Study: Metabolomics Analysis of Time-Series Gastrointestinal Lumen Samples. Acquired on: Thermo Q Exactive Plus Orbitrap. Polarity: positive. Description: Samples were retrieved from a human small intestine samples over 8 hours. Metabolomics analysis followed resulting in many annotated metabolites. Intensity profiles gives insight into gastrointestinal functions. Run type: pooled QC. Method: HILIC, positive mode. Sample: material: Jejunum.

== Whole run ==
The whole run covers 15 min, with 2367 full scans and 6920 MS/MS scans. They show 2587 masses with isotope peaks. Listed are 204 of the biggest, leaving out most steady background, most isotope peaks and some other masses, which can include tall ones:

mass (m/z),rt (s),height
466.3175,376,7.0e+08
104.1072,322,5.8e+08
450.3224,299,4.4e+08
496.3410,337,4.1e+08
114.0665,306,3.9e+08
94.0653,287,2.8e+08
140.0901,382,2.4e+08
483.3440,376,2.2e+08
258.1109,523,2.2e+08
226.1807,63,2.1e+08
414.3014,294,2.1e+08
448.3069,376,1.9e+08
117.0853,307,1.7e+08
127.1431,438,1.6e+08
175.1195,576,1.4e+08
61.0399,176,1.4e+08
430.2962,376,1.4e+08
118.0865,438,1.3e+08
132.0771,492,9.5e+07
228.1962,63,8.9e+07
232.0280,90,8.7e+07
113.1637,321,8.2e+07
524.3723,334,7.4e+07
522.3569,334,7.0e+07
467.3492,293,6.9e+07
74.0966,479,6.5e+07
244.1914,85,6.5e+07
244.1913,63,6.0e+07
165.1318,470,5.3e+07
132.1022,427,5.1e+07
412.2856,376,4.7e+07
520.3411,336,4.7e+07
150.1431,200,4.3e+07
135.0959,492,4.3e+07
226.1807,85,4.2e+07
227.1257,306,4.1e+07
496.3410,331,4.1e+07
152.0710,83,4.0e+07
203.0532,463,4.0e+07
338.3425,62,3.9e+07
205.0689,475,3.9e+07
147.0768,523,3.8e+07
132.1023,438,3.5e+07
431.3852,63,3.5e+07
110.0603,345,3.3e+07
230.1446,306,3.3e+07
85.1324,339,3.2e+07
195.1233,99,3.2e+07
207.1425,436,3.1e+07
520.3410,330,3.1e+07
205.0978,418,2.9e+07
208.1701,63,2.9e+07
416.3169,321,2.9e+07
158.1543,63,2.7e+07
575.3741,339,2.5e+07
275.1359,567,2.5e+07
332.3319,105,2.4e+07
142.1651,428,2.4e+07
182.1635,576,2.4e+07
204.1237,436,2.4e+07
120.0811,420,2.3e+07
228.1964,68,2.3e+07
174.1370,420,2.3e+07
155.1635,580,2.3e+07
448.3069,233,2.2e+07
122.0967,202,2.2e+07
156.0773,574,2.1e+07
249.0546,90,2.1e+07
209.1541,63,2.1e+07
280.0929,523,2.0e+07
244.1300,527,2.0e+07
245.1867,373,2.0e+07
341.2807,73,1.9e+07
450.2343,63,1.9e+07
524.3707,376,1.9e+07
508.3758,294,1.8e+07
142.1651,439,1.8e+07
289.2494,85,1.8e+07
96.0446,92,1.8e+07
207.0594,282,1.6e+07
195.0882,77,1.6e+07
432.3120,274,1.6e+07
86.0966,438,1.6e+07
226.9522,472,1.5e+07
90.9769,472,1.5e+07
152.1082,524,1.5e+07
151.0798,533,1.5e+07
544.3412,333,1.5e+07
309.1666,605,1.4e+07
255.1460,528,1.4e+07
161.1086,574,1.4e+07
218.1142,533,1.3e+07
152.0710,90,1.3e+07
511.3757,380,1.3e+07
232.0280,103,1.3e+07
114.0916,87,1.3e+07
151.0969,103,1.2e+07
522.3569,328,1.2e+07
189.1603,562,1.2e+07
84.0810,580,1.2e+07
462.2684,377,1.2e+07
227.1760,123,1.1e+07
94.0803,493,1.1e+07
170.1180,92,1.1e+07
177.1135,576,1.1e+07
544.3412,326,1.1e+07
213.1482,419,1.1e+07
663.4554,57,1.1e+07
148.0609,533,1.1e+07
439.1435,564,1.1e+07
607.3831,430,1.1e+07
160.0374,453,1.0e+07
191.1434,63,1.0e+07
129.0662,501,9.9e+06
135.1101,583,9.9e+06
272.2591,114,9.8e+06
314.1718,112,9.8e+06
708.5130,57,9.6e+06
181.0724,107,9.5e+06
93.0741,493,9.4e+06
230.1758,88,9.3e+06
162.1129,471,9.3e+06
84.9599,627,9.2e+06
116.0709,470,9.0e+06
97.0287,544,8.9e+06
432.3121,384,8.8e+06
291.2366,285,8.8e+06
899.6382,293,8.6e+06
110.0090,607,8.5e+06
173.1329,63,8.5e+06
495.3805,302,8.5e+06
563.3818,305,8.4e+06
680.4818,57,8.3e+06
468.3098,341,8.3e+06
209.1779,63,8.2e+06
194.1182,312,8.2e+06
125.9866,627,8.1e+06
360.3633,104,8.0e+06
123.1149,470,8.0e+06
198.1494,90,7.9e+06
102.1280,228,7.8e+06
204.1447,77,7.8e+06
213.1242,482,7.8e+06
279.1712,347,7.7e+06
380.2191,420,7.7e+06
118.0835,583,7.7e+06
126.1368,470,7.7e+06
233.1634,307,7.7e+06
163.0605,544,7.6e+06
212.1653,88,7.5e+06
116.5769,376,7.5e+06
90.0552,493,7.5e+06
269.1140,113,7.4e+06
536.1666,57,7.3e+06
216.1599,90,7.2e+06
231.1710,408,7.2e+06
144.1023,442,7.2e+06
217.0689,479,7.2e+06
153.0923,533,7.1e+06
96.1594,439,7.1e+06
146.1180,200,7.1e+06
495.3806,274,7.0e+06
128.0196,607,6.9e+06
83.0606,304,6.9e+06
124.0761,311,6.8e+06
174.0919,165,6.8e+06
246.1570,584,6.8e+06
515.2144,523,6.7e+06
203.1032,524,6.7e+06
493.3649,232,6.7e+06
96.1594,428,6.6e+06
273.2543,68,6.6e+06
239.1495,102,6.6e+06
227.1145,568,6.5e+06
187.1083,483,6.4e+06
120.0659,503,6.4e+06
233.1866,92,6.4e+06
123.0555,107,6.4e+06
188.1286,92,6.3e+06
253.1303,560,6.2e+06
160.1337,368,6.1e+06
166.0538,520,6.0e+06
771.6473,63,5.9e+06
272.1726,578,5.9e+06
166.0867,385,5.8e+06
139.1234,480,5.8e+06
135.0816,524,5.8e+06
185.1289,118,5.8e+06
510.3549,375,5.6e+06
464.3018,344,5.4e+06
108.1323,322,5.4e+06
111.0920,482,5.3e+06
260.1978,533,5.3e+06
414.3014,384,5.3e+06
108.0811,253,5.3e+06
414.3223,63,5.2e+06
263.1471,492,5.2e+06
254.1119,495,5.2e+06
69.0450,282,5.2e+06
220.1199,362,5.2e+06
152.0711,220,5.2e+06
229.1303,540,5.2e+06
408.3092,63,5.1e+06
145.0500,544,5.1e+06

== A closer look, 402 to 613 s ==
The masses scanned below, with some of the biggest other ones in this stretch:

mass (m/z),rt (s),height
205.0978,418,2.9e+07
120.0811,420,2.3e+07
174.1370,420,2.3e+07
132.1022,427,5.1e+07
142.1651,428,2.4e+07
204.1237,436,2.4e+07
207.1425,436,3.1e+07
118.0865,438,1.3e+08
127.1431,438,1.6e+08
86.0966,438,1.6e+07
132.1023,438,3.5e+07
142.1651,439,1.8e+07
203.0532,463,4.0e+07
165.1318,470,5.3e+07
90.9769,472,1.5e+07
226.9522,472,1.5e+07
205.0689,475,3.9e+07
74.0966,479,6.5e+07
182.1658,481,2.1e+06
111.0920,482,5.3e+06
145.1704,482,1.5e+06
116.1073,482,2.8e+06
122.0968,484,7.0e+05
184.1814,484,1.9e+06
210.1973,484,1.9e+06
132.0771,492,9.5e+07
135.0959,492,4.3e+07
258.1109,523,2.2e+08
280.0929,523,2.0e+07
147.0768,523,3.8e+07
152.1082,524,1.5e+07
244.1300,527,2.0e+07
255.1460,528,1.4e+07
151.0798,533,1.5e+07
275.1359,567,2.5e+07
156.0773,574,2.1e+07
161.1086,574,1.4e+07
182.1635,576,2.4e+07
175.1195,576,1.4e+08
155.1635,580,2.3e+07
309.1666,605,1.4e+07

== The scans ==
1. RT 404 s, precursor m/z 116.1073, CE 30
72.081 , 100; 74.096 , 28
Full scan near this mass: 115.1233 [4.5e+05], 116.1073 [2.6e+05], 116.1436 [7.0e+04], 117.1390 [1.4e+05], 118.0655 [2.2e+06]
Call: The ion is C6H14NO+.
Peak formulas, by exact mass:
- 72.081 C4H10N+ loss of C2H4O
- 74.096 C4H12N+ loss of C2H2O

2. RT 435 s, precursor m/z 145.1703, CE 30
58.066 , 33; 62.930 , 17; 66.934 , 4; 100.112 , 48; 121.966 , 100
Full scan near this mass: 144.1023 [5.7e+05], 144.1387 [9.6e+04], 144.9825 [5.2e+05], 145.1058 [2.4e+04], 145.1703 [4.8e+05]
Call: Best ion formula, uncertain: C8H21N2+. Some main peaks are unassigned, so the spectrum may be mixed. The spectrum may be mixed.

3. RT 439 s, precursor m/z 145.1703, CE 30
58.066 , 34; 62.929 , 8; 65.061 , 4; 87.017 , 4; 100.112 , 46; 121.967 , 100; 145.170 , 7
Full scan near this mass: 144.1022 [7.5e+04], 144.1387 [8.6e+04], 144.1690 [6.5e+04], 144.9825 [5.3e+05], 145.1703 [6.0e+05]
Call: Likely formula C8H20N2 ([M+H]+, ion C8H21N2+). Some main peaks are unassigned, so the spectrum may be mixed.

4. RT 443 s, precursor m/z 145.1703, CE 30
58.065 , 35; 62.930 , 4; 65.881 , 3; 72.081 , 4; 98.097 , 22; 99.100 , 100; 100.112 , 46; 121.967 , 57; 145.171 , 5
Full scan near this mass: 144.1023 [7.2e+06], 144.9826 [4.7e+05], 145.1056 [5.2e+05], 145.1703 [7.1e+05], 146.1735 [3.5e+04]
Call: Best ion formula, uncertain: C8H21N2+. Some main peaks are unassigned, so the spectrum may be mixed. The spectrum may be mixed.

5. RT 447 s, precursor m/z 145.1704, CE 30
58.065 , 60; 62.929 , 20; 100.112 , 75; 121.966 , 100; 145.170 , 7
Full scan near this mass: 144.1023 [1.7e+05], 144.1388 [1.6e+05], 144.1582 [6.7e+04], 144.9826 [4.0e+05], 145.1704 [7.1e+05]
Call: Likely formula C8H20N2 ([M+H]+, ion C8H21N2+). Likely class: Organonitrogen compounds.
Ranked candidates for C8H20N2 [M+H]+:
- 1-N,1-N,3-N,3-N-tetramethylbutane-1,3-diamine, CC(CCN(C)C)N(C)C: 0.12
- 1-N,3-N-diethylbutane-1,3-diamine, CCNCCC(C)NCC: 0.03
- not listed: 0.85
Peak formulas, by exact mass:
- 58.065 C3H8N+ loss of C5H13N
- 100.112 C6H14N+ loss of C2H7N
- 145.170 C8H21N2+ (precursor)

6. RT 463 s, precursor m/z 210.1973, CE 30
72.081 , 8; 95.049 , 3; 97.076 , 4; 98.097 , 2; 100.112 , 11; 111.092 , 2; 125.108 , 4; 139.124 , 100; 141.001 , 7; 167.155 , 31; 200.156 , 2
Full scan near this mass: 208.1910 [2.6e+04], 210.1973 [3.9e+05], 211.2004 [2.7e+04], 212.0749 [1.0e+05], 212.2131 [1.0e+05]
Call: The ion is C12H24N3+.
Peak formulas, by exact mass:
- 72.081 C4H10N+
- 100.112 C6H14N+
- 139.124 C8H15N2+ loss of C4H9N
- 167.155 C10H19N2+ loss of C2H5N

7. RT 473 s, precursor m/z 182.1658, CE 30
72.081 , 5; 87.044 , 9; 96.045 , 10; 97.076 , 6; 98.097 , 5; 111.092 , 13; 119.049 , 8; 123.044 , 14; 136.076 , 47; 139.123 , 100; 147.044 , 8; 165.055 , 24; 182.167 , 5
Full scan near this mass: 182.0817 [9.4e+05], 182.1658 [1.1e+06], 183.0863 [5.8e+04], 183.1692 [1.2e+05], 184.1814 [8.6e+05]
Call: The ion is C10H20N3+. A better scan would help confirm this.
Peak formulas, by exact mass:
- 72.081 C4H10N+
- 97.076 C5H9N2+ loss of C5H11N
- 98.097 C6H12N+ loss of C4H8N2
- 111.092 C6H11N2+ loss of C4H9N
- 139.123 C8H15N2+ loss of C2H5N
- 182.167 C10H20N3+ (precursor)

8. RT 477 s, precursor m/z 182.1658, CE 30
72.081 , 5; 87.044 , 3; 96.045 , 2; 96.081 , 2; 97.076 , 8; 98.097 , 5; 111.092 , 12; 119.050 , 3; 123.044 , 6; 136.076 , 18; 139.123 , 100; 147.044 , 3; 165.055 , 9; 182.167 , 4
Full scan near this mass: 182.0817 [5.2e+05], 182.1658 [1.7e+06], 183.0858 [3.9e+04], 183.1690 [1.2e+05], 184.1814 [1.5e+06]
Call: Likely formula C10H19N3 ([M+H]+, ion C10H20N3+).
Peak formulas, by exact mass:
- 72.081 C4H10N+
- 97.076 C5H9N2+ loss of C5H11N
- 98.097 C6H12N+ loss of C4H8N2
- 111.092 C6H11N2+ loss of C4H9N
- 139.123 C8H15N2+ loss of C2H5N
- 182.167 C10H20N3+ (precursor)

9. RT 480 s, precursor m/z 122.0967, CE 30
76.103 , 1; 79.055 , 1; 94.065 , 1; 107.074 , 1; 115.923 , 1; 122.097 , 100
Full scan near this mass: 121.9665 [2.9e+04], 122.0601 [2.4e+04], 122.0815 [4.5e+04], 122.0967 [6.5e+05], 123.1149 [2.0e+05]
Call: Likely formula C8H11N ([M+H]+, ion C8H12N+).
Ranked candidates for C8H11N [M+H]+:
- 5-Ethyl-2-methylpyridine, CCc1ccc(C)nc1: 0.24
- 2,4,6-Trimethylpyridine, Cc1cc(C)nc(C)c1: 0.13
- 4-ethylaniline, CCc1ccc(N)cc1: 0.10
- not listed: 0.53
Peak formulas, by exact mass:
- 79.055 C6H7+ loss of C2H5N
- 94.065 C6H8N+ loss of C2H4
- 107.074 C7H9N+•
- 122.097 C8H12N+ (precursor)

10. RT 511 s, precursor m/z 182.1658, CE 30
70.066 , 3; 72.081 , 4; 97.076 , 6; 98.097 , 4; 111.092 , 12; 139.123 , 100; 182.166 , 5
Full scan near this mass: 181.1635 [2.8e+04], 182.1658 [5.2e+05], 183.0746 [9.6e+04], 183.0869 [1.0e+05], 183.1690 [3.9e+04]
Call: Likely formula C10H19N3 ([M+H]+, ion C10H20N3+).
Peak formulas, by exact mass:
- 72.081 C4H10N+
- 97.076 C5H9N2+ loss of C5H11N
- 98.097 C6H12N+ loss of C4H8N2
- 111.092 C6H11N2+ loss of C4H9N
- 139.123 C8H15N2+ loss of C2H5N
- 182.166 C10H20N3+ (precursor)

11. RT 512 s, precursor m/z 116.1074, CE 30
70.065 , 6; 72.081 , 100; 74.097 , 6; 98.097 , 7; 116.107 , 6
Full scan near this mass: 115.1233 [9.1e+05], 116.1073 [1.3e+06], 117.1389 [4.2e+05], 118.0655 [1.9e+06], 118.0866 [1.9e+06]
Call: The ion is C6H14NO+.
Peak formulas, by exact mass:
- 70.065 C4H8N+ loss of C2H6O
- 72.081 C4H10N+ loss of C2H4O
- 74.097 C4H12N+ loss of C2H2O
- 98.097 C6H12N+ loss of H2O
- 116.107 C6H14NO+ (precursor)

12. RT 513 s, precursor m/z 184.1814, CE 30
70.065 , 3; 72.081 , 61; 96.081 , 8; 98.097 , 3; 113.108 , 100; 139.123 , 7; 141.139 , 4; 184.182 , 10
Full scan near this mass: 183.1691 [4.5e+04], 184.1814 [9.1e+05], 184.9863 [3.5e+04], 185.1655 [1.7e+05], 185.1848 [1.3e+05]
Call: The ion is C10H22N3+.
Peak formulas, by exact mass:
- 72.081 C4H10N+
- 96.081 C6H10N+ loss of C4H12N2
- 113.108 C6H13N2+ loss of C4H9N
- 139.123 C8H15N2+ loss of C2H7N
- 184.182 C10H22N3+ (precursor)

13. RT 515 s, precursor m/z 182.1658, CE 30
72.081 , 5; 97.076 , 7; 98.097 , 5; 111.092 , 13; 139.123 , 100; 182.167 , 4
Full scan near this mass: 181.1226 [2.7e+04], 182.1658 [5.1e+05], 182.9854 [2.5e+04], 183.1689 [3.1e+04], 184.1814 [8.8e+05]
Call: Likely formula C10H19N3 ([M+H]+, ion C10H20N3+).
Peak formulas, by exact mass:
- 72.081 C4H10N+
- 97.076 C5H9N2+ loss of C5H11N
- 98.097 C6H12N+ loss of C4H8N2
- 111.092 C6H11N2+ loss of C4H9N
- 139.123 C8H15N2+ loss of C2H5N
- 182.167 C10H20N3+ (precursor)

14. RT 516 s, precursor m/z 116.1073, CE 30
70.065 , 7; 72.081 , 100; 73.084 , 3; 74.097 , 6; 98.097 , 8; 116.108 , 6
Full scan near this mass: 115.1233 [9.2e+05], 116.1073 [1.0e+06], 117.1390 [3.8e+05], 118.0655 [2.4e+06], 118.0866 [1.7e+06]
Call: The ion is C6H14NO+.
Peak formulas, by exact mass:
- 70.065 C4H8N+ loss of C2H6O
- 72.081 C4H10N+ loss of C2H4O
- 74.097 C4H12N+ loss of C2H2O
- 98.097 C6H12N+ loss of H2O
- 116.108 C6H14NO+ (precursor)

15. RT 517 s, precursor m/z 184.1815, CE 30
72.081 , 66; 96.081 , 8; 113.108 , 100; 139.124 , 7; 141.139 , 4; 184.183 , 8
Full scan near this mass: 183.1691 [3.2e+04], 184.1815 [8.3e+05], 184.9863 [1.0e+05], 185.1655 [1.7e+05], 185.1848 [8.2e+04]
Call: The ion is C10H22N3+.
Peak formulas, by exact mass:
- 72.081 C4H10N+
- 96.081 C6H10N+ loss of C4H12N2
- 113.108 C6H13N2+ loss of C4H9N
- 139.124 C8H15N2+ loss of C2H7N
- 184.183 C10H22N3+ (precursor)

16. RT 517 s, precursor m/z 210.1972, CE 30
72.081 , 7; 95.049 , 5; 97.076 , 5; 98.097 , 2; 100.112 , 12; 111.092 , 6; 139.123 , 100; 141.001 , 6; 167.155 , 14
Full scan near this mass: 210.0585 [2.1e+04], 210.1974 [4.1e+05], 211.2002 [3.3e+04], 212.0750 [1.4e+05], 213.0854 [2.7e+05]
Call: The ion is C12H24N3+.
Peak formulas, by exact mass:
- 72.081 C4H10N+
- 97.076 C5H9N2+
- 100.112 C6H14N+
- 111.092 C6H11N2+ loss of C6H13N
- 139.123 C8H15N2+ loss of C4H9N
- 167.155 C10H19N2+ loss of C2H5N

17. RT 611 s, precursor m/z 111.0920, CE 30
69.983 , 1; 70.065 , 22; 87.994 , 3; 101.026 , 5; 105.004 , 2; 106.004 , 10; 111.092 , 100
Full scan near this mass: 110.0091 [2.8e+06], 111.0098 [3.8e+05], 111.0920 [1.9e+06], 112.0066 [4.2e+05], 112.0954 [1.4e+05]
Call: The ion is C6H11N2+.
Peak formulas, by exact mass:
- 70.065 C4H8N+ loss of C2H3N
- 111.092 C6H11N2+ (precursor)

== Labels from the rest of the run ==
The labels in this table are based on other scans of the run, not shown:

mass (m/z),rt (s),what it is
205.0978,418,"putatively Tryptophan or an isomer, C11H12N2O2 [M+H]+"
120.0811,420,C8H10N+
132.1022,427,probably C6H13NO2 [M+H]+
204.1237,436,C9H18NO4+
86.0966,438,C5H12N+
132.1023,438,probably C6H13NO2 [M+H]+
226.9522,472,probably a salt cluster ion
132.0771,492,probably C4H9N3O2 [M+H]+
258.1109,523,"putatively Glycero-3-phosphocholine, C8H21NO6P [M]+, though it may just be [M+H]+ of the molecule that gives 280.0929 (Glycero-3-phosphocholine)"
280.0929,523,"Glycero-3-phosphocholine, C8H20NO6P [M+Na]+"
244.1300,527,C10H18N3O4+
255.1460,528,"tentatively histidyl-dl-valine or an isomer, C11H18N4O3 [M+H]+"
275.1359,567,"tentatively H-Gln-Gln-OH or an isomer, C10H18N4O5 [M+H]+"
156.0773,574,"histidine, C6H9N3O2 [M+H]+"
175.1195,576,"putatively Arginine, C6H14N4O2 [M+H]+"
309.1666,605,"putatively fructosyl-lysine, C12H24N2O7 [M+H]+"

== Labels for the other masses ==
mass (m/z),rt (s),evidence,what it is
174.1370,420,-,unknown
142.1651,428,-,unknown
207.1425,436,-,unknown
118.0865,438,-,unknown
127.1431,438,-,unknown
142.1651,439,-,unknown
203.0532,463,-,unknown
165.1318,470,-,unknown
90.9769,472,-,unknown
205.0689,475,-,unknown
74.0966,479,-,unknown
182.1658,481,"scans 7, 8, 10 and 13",probably C10H19N3 [M+H]+
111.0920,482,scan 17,C6H11N2+
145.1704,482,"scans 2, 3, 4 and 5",probably C8H20N2 [M+H]+ (the spectrum may be mixed)
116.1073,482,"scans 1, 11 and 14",C6H14NO+
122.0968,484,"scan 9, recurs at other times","probably C8H11N [M+H]+ (perhaps background, or a peak's tail)"
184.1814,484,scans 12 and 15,C10H22N3+
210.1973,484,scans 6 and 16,C12H24N3+
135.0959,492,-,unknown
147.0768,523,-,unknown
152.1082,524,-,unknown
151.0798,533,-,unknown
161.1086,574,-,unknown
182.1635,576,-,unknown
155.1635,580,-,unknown